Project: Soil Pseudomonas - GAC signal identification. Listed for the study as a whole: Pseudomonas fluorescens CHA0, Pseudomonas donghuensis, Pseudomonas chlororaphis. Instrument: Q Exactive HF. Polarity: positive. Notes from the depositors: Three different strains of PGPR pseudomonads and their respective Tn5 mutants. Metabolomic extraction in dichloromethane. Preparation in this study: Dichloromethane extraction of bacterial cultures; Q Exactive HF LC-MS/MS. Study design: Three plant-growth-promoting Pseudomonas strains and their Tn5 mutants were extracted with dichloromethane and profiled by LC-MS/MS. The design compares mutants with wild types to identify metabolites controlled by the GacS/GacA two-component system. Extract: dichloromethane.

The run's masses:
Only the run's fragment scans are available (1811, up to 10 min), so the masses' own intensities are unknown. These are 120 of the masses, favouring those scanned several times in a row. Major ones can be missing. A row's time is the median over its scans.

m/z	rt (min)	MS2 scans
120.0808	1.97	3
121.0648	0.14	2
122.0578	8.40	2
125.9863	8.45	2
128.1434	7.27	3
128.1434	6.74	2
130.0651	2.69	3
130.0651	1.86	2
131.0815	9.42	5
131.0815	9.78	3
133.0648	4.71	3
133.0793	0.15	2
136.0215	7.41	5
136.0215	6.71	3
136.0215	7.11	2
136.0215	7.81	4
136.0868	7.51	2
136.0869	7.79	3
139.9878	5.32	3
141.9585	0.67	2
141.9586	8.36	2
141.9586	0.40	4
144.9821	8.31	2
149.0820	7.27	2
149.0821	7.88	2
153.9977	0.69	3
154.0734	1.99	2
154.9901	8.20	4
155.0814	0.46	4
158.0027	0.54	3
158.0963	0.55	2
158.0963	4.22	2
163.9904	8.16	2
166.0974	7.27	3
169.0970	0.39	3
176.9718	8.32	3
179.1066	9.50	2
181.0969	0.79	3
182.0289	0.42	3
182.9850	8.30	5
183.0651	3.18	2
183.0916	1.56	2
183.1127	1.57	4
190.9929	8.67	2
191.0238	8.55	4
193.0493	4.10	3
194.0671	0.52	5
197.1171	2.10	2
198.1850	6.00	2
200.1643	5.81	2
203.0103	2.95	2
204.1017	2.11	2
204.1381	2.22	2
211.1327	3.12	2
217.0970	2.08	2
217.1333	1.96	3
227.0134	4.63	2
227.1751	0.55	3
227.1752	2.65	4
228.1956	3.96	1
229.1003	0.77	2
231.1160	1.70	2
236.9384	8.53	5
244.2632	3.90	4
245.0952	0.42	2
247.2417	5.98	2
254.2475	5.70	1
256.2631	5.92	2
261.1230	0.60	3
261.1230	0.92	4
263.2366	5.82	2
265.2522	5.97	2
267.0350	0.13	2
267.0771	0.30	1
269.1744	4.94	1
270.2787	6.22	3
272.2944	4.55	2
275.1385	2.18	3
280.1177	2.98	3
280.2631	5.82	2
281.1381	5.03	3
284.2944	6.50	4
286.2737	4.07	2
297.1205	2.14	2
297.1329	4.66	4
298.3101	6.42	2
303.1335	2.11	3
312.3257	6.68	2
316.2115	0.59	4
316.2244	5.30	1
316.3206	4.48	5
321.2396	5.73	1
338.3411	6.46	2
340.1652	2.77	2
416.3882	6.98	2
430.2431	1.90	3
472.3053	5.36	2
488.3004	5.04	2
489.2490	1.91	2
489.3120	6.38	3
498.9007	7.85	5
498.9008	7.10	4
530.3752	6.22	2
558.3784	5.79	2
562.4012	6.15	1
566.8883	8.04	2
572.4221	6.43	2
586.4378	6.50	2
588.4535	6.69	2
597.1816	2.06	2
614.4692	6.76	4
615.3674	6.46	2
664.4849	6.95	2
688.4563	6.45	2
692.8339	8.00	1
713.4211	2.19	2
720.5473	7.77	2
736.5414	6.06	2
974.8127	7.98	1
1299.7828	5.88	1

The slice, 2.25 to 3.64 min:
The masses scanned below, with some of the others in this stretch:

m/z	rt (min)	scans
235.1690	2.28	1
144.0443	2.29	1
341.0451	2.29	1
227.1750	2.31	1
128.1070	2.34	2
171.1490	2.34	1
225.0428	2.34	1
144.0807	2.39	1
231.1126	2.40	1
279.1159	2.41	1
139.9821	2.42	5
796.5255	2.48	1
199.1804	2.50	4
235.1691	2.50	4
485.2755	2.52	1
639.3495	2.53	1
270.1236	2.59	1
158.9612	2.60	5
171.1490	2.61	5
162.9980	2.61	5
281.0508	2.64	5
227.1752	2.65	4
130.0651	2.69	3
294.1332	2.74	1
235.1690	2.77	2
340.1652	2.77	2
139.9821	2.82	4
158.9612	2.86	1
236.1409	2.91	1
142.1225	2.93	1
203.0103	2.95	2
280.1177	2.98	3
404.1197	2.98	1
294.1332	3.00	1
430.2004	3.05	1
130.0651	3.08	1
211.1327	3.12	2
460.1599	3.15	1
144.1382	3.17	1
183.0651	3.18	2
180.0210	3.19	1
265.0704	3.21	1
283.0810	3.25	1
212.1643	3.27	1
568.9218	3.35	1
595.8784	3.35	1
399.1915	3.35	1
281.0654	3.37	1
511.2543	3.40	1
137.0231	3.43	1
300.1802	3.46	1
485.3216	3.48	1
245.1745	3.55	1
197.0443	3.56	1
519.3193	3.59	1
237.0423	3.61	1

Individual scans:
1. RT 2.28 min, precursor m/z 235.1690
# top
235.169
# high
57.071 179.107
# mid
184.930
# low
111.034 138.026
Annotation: Peaks explained: 179.107 C11H15O2+, 57.071 C4H9+. Likely formula C15H22O2 ([M+H]+, ion C15H23O2+). (p = 0.93).
Candidates for C15H22O2 [M+H]+, with the chance of each:
- 3,5-Ditert-butyl-4-hydroxybenzaldehyde, CC(C)(C)c1cc(C=O)cc(C(C)(C)C)c1O, p=0.41
- 3,5-Di-tert-butylsalicylaldehyde, CC(C)(C)c1cc(C=O)c(O)c(C(C)(C)C)c1, p=0.06
- other, p=0.53

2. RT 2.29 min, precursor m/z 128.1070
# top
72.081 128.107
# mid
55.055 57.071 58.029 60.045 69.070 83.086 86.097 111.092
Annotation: Assigned product ions: 72.081 C4H10N+, 69.070 C5H9+, 58.029 C2H4NO+, 55.055 C4H7+. Ion formula C7H14NO+; adduct and structure open. (p = 0.97)

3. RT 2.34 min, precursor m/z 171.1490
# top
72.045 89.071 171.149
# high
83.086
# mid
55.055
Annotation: Likely formula C9H18N2O ([M+H]+, ion C9H19N2O+). (p = 0.91).
Candidates for C9H18N2O [M+H]+, with the chance of each:
- 3-Cyclohexyl-1,1-dimethylurea, CN(C)C(=O)NC1CCCCC1, p=0.28
- other, p=0.72

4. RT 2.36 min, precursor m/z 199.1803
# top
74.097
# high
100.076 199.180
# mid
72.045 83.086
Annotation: Ion formula C11H23N2O+; adduct and structure open. May be an in-source fragment. (p = 1.00)

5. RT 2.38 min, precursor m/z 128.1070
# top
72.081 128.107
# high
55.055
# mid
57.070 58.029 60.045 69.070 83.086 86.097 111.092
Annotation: Assigned product ions: 72.081 C4H10N+, 55.055 C4H7+. Ion formula C7H14NO+; adduct and structure open. (p = 0.97)

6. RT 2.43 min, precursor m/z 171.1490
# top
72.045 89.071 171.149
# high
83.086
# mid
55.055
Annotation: Likely formula C9H18N2O ([M+H]+, ion C9H19N2O+). (p = 0.91).
Candidates for C9H18N2O [M+H]+, with the chance of each:
- 3-Cyclohexyl-1,1-dimethylurea, CN(C)C(=O)NC1CCCCC1, p=0.28
- other, p=0.72

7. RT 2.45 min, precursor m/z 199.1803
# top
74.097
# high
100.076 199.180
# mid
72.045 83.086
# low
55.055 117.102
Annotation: Assigned ions: 100.076 C5H10NO+, 74.097 C4H12N+, 72.045 C3H6NO+. Ion formula C11H23N2O+; adduct and structure open. (p = 1.00) Likely class: Organic carbonic acids and derivatives. May be an in-source fragment.

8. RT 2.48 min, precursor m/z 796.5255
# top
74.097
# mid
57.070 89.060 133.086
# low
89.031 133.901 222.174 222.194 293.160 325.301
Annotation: Fragments with one fitting formula: 133.086 C6H13O3+, 89.060 C4H9O2+, 74.097 C4H12N+. Formula: undetermined. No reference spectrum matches.

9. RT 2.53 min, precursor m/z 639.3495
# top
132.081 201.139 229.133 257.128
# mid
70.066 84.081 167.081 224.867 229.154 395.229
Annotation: Fragments: 257.128 C15H17N2O2+, 229.133 C14H17N2O+, 201.139 C13H17N2+, 167.081 C8H11N2O2+, 132.081 C9H10N+, 70.066 C4H8N+. Likely formula C33H46N6O7 ([M+H]+, ion C33H47N6O7+). (p = 0.97)

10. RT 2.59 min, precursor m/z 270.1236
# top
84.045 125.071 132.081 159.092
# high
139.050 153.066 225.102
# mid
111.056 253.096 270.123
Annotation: Fragment formulas: 159.092 C10H11N2+, 132.081 C9H10N+, 84.045 C4H6NO+. Ion formula C15H16N3O2+; adduct and structure open. (p = 0.98)

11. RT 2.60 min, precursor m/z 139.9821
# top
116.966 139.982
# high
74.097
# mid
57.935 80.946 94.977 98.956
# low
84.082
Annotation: Likely inorganic or metal-containing ion. (p = 0.80)

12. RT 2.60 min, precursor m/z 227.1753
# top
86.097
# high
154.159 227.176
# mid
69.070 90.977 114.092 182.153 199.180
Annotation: Losses from the precursor: CO to 199.180. Assigned product ions: 199.180 C11H23N2O+, 154.159 C10H20N+, 114.092 C6H12NO+, 86.097 C5H12N+. Tentatively Cyclo(L-leucyl-leucyl), CC(C)CC1NC(=O)C(CC(C)C)NC1=O or a related isomer (C12H22N2O2, [M+H]+). (p = 0.50)

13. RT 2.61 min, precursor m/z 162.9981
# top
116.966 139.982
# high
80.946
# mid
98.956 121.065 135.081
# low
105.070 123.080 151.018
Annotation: Likely inorganic or metal-containing ion. (p = 0.80)

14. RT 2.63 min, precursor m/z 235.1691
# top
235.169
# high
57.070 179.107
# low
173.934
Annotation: Losses from the precursor: C4H8 to 179.107. Likely 3,5-Ditert-butyl-4-hydroxybenzaldehyde, CC(C)(C)c1cc(C=O)cc(C(C)(C)C)c1O or a close isomer (C15H22O2, [M+H]+). (p = 0.83).
Candidates for C15H22O2 [M+H]+, with the chance of each:
- 3,5-Ditert-butyl-4-hydroxybenzaldehyde, CC(C)(C)c1cc(C=O)cc(C(C)(C)C)c1O, p=0.48
- 3,5-Di-tert-butylsalicylaldehyde, CC(C)(C)c1cc(C=O)c(O)c(C(C)(C)C)c1, p=0.11
- other, p=0.41

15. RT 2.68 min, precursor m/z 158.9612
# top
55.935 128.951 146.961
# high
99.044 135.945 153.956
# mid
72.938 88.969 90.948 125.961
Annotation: Likely inorganic or metal-containing ion. (p = 0.80)

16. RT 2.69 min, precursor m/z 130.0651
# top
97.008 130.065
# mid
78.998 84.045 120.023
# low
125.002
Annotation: Ion formula C9H8N+; adduct and structure open. Much of the strong signal is not assigned to this ion.

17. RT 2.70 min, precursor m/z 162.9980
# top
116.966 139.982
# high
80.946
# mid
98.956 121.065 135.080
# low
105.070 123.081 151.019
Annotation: Likely inorganic or metal-containing ion. (p = 0.80)

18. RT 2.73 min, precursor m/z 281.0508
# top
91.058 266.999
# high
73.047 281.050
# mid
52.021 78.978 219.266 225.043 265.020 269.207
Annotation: Likely siloxane background ion. (p = 0.95)

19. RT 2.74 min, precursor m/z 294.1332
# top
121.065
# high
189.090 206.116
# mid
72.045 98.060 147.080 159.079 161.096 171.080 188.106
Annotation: Likely formula C15H19NO5 ([M+H]+, ion C15H20NO5+). (p = 0.84)

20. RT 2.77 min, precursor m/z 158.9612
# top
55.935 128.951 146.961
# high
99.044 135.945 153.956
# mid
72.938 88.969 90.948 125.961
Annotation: Likely inorganic or metal-containing ion. (p = 0.80)

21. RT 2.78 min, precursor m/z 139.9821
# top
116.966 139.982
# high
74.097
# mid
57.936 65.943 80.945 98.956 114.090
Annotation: Likely inorganic or metal-containing ion. (p = 0.80)

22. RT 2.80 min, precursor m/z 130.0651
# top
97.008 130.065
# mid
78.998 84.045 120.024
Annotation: Ion formula C9H8N+; adduct and structure open. A better scan would help confirm this. Much of the strong signal is not assigned to this ion.

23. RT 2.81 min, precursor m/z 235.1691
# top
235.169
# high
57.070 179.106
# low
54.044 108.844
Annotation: Losses from the precursor: C4H8 to 179.106. Tentatively 3,5-Ditert-butyl-4-hydroxybenzaldehyde, CC(C)(C)c1cc(C=O)cc(C(C)(C)C)c1O or a related isomer (C15H22O2, [M+H]+). (p = 0.52).
Candidates for C15H22O2 [M+H]+, with the chance of each:
- 3,5-Ditert-butyl-4-hydroxybenzaldehyde, CC(C)(C)c1cc(C=O)cc(C(C)(C)C)c1O, p=0.48
- 3,5-Di-tert-butylsalicylaldehyde, CC(C)(C)c1cc(C=O)c(O)c(C(C)(C)C)c1, p=0.09
- 2-methylpropyl 4-tert-butylbenzoate, CC(C)COC(=O)c1ccc(C(C)(C)C)cc1, p=0.03
- other, p=0.40

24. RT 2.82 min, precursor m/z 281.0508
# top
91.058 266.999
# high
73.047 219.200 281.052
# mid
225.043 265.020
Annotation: Likely siloxane background ion. (p = 0.95)

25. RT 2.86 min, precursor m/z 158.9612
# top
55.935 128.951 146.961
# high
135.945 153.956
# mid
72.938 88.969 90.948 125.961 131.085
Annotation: Likely inorganic or metal-containing ion. (p = 0.80)

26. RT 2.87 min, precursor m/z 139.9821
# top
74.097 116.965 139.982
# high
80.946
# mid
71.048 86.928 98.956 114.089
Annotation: Likely inorganic or metal-containing ion. (p = 0.80)

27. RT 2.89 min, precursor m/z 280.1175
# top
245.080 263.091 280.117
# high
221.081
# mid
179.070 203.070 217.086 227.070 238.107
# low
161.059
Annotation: Ion formula C14H18NO5+; adduct and structure open. (p = 1.00)

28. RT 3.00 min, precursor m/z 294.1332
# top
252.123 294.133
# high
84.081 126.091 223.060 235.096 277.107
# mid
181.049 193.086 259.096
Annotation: Ion formula C15H20NO5+; adduct and structure open. (p = 1.00)

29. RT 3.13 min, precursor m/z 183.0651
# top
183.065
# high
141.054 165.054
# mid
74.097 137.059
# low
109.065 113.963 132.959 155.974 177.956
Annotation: Peaks explained: 165.054 C9H9O3+, 141.054 C7H9O3+, 137.059 C8H9O2+, 109.065 C7H9O+. Likely formula C9H10O4 ([M+H]+, ion C9H11O4+). (p = 0.97). Likely class: Organooxygen compounds.
Candidates for C9H10O4 [M+H]+, with the chance of each:
- 4-O-Methylphloracetophenone, COc1cc(O)c(C(C)=O)c(O)c1, p=0.37
- 3-acetyl-4-hydroxy-5,6-dimethylpyran-2-one, CC(=O)c1c(O)c(C)c(C)oc1=O, p=0.11
- 1-(2,3-dihydroxy-5-methoxyphenyl)ethanone, COc1cc(O)c(O)c(C(C)=O)c1, p=0.07
- other, p=0.45

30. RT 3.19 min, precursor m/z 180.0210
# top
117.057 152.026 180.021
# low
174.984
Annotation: Likely formula C9H6ClNO ([M+H]+, ion C9H7ClNO+). (p = 0.94)

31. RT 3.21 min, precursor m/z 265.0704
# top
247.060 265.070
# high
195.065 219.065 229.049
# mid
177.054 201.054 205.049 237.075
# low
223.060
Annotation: Assigned ions: 247.060 C13H11O5+, 219.065 C12H11O4+. Ion formula C13H13O6+; adduct and structure open. (p = 1.00)

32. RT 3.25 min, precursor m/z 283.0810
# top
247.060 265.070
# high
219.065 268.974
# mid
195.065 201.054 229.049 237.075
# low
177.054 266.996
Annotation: Likely formula C13H14O7 ([M+H]+, ion C13H15O7+). (p = 0.96)

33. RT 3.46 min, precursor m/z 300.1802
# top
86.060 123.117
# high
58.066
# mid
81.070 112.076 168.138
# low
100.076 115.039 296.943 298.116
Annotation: Fragments: 168.138 C10H18NO+, 123.117 C9H15+, 112.076 C6H10NO+, 86.060 C4H8NO+, 81.070 C6H9+, 58.066 C3H8N+. Ion formula C15H26NO5+; adduct and structure open. (p = 1.00)

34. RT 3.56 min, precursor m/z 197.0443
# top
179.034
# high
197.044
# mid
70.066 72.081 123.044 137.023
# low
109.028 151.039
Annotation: Losses from the precursor: H2O to 179.034. Assigned ions: 179.034 C9H7O4+, 151.039 C8H7O3+, 137.023 C7H5O3+, 123.044 C7H7O2+, 109.028 C6H5O2+. Likely formula C9H8O5 ([M+H]+, ion C9H9O5+). (p = 0.80)

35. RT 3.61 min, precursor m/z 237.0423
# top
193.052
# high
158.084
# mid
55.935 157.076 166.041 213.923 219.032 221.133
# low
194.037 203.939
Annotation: Ion formula C11H10ClN2O2+; adduct and structure open. (p = 1.00)

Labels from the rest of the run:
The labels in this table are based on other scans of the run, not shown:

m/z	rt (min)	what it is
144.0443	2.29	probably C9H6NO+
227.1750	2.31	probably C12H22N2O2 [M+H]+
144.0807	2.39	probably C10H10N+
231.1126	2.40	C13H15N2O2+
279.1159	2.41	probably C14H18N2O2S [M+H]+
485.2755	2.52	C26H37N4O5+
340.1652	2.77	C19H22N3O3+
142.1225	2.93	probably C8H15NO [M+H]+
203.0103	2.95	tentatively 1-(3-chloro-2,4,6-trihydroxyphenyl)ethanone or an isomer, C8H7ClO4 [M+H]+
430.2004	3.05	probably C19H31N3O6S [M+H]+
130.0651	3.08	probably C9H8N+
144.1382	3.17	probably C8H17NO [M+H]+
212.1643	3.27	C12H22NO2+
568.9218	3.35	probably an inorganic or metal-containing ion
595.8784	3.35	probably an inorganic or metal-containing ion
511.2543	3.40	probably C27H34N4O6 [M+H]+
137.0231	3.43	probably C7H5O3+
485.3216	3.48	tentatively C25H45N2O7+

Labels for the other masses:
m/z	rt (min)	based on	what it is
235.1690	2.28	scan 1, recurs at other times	probably C15H22O2 [M+H]+ (perhaps background, or a peak's tail)
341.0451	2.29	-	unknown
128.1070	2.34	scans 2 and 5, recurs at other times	C7H14NO+ (perhaps background, or a peak's tail)
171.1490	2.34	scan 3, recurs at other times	probably C9H18N2O [M+H]+ (perhaps background, or a peak's tail)
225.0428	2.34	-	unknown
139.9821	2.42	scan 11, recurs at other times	probably an inorganic or metal-containing ion (perhaps background, or a peak's tail)
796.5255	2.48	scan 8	unknown
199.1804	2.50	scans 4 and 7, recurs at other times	C11H23N2O+ (perhaps background, or a peak's tail)
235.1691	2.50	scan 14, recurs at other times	likely 3,5-Ditert-butyl-4-hydroxybenzaldehyde or an isomer, C15H22O2 [M+H]+, usually a lab contaminant (perhaps background, or a peak's tail)
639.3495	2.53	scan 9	probably C33H46N6O7 [M+H]+
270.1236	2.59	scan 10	C15H16N3O2+
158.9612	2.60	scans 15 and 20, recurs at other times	probably an inorganic or metal-containing ion (perhaps background, or a peak's tail)
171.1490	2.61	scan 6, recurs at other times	probably C9H18N2O [M+H]+ (perhaps background, or a peak's tail)
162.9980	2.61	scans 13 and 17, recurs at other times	probably an inorganic or metal-containing ion (perhaps background, or a peak's tail)
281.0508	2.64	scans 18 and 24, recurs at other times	probably a siloxane background ion (perhaps background, or a peak's tail)
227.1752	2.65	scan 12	tentatively Cyclo(L-leucyl-leucyl) or an isomer, C12H22N2O2 [M+H]+
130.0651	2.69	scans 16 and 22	probably C9H8N+ (the spectrum may be mixed)
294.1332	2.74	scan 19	probably C15H19NO5 [M+H]+
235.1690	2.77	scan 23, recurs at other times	tentatively 3,5-Ditert-butyl-4-hydroxybenzaldehyde or an isomer, C15H22O2 [M+H]+, usually a lab contaminant (perhaps background, or a peak's tail)
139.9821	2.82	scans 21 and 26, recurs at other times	probably an inorganic or metal-containing ion (perhaps background, or a peak's tail)
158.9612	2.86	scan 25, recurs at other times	probably an inorganic or metal-containing ion (perhaps background, or a peak's tail)
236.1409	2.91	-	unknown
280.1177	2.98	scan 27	C14H18NO5+
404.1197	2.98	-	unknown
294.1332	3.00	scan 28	C15H20NO5+
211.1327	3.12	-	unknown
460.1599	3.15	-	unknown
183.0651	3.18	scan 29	probably C9H10O4 [M+H]+
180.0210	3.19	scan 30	probably C9H6ClNO [M+H]+
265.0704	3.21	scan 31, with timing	probably [M+H-H2O]+ of the molecule that gives 283.0810 (C13H14O7)
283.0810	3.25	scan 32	probably C13H14O7 [M+H]+
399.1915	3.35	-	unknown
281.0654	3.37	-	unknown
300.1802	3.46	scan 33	C15H26NO5+
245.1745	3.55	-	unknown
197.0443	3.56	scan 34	probably C9H8O5 [M+H]+
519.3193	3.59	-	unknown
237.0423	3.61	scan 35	C11H10ClN2O2+

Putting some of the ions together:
- At 3.25 min, 2 masses probably come from one molecule, C13H14O7: 283.0810 [M+H]+ and 265.0704 [M+H-H2O]+.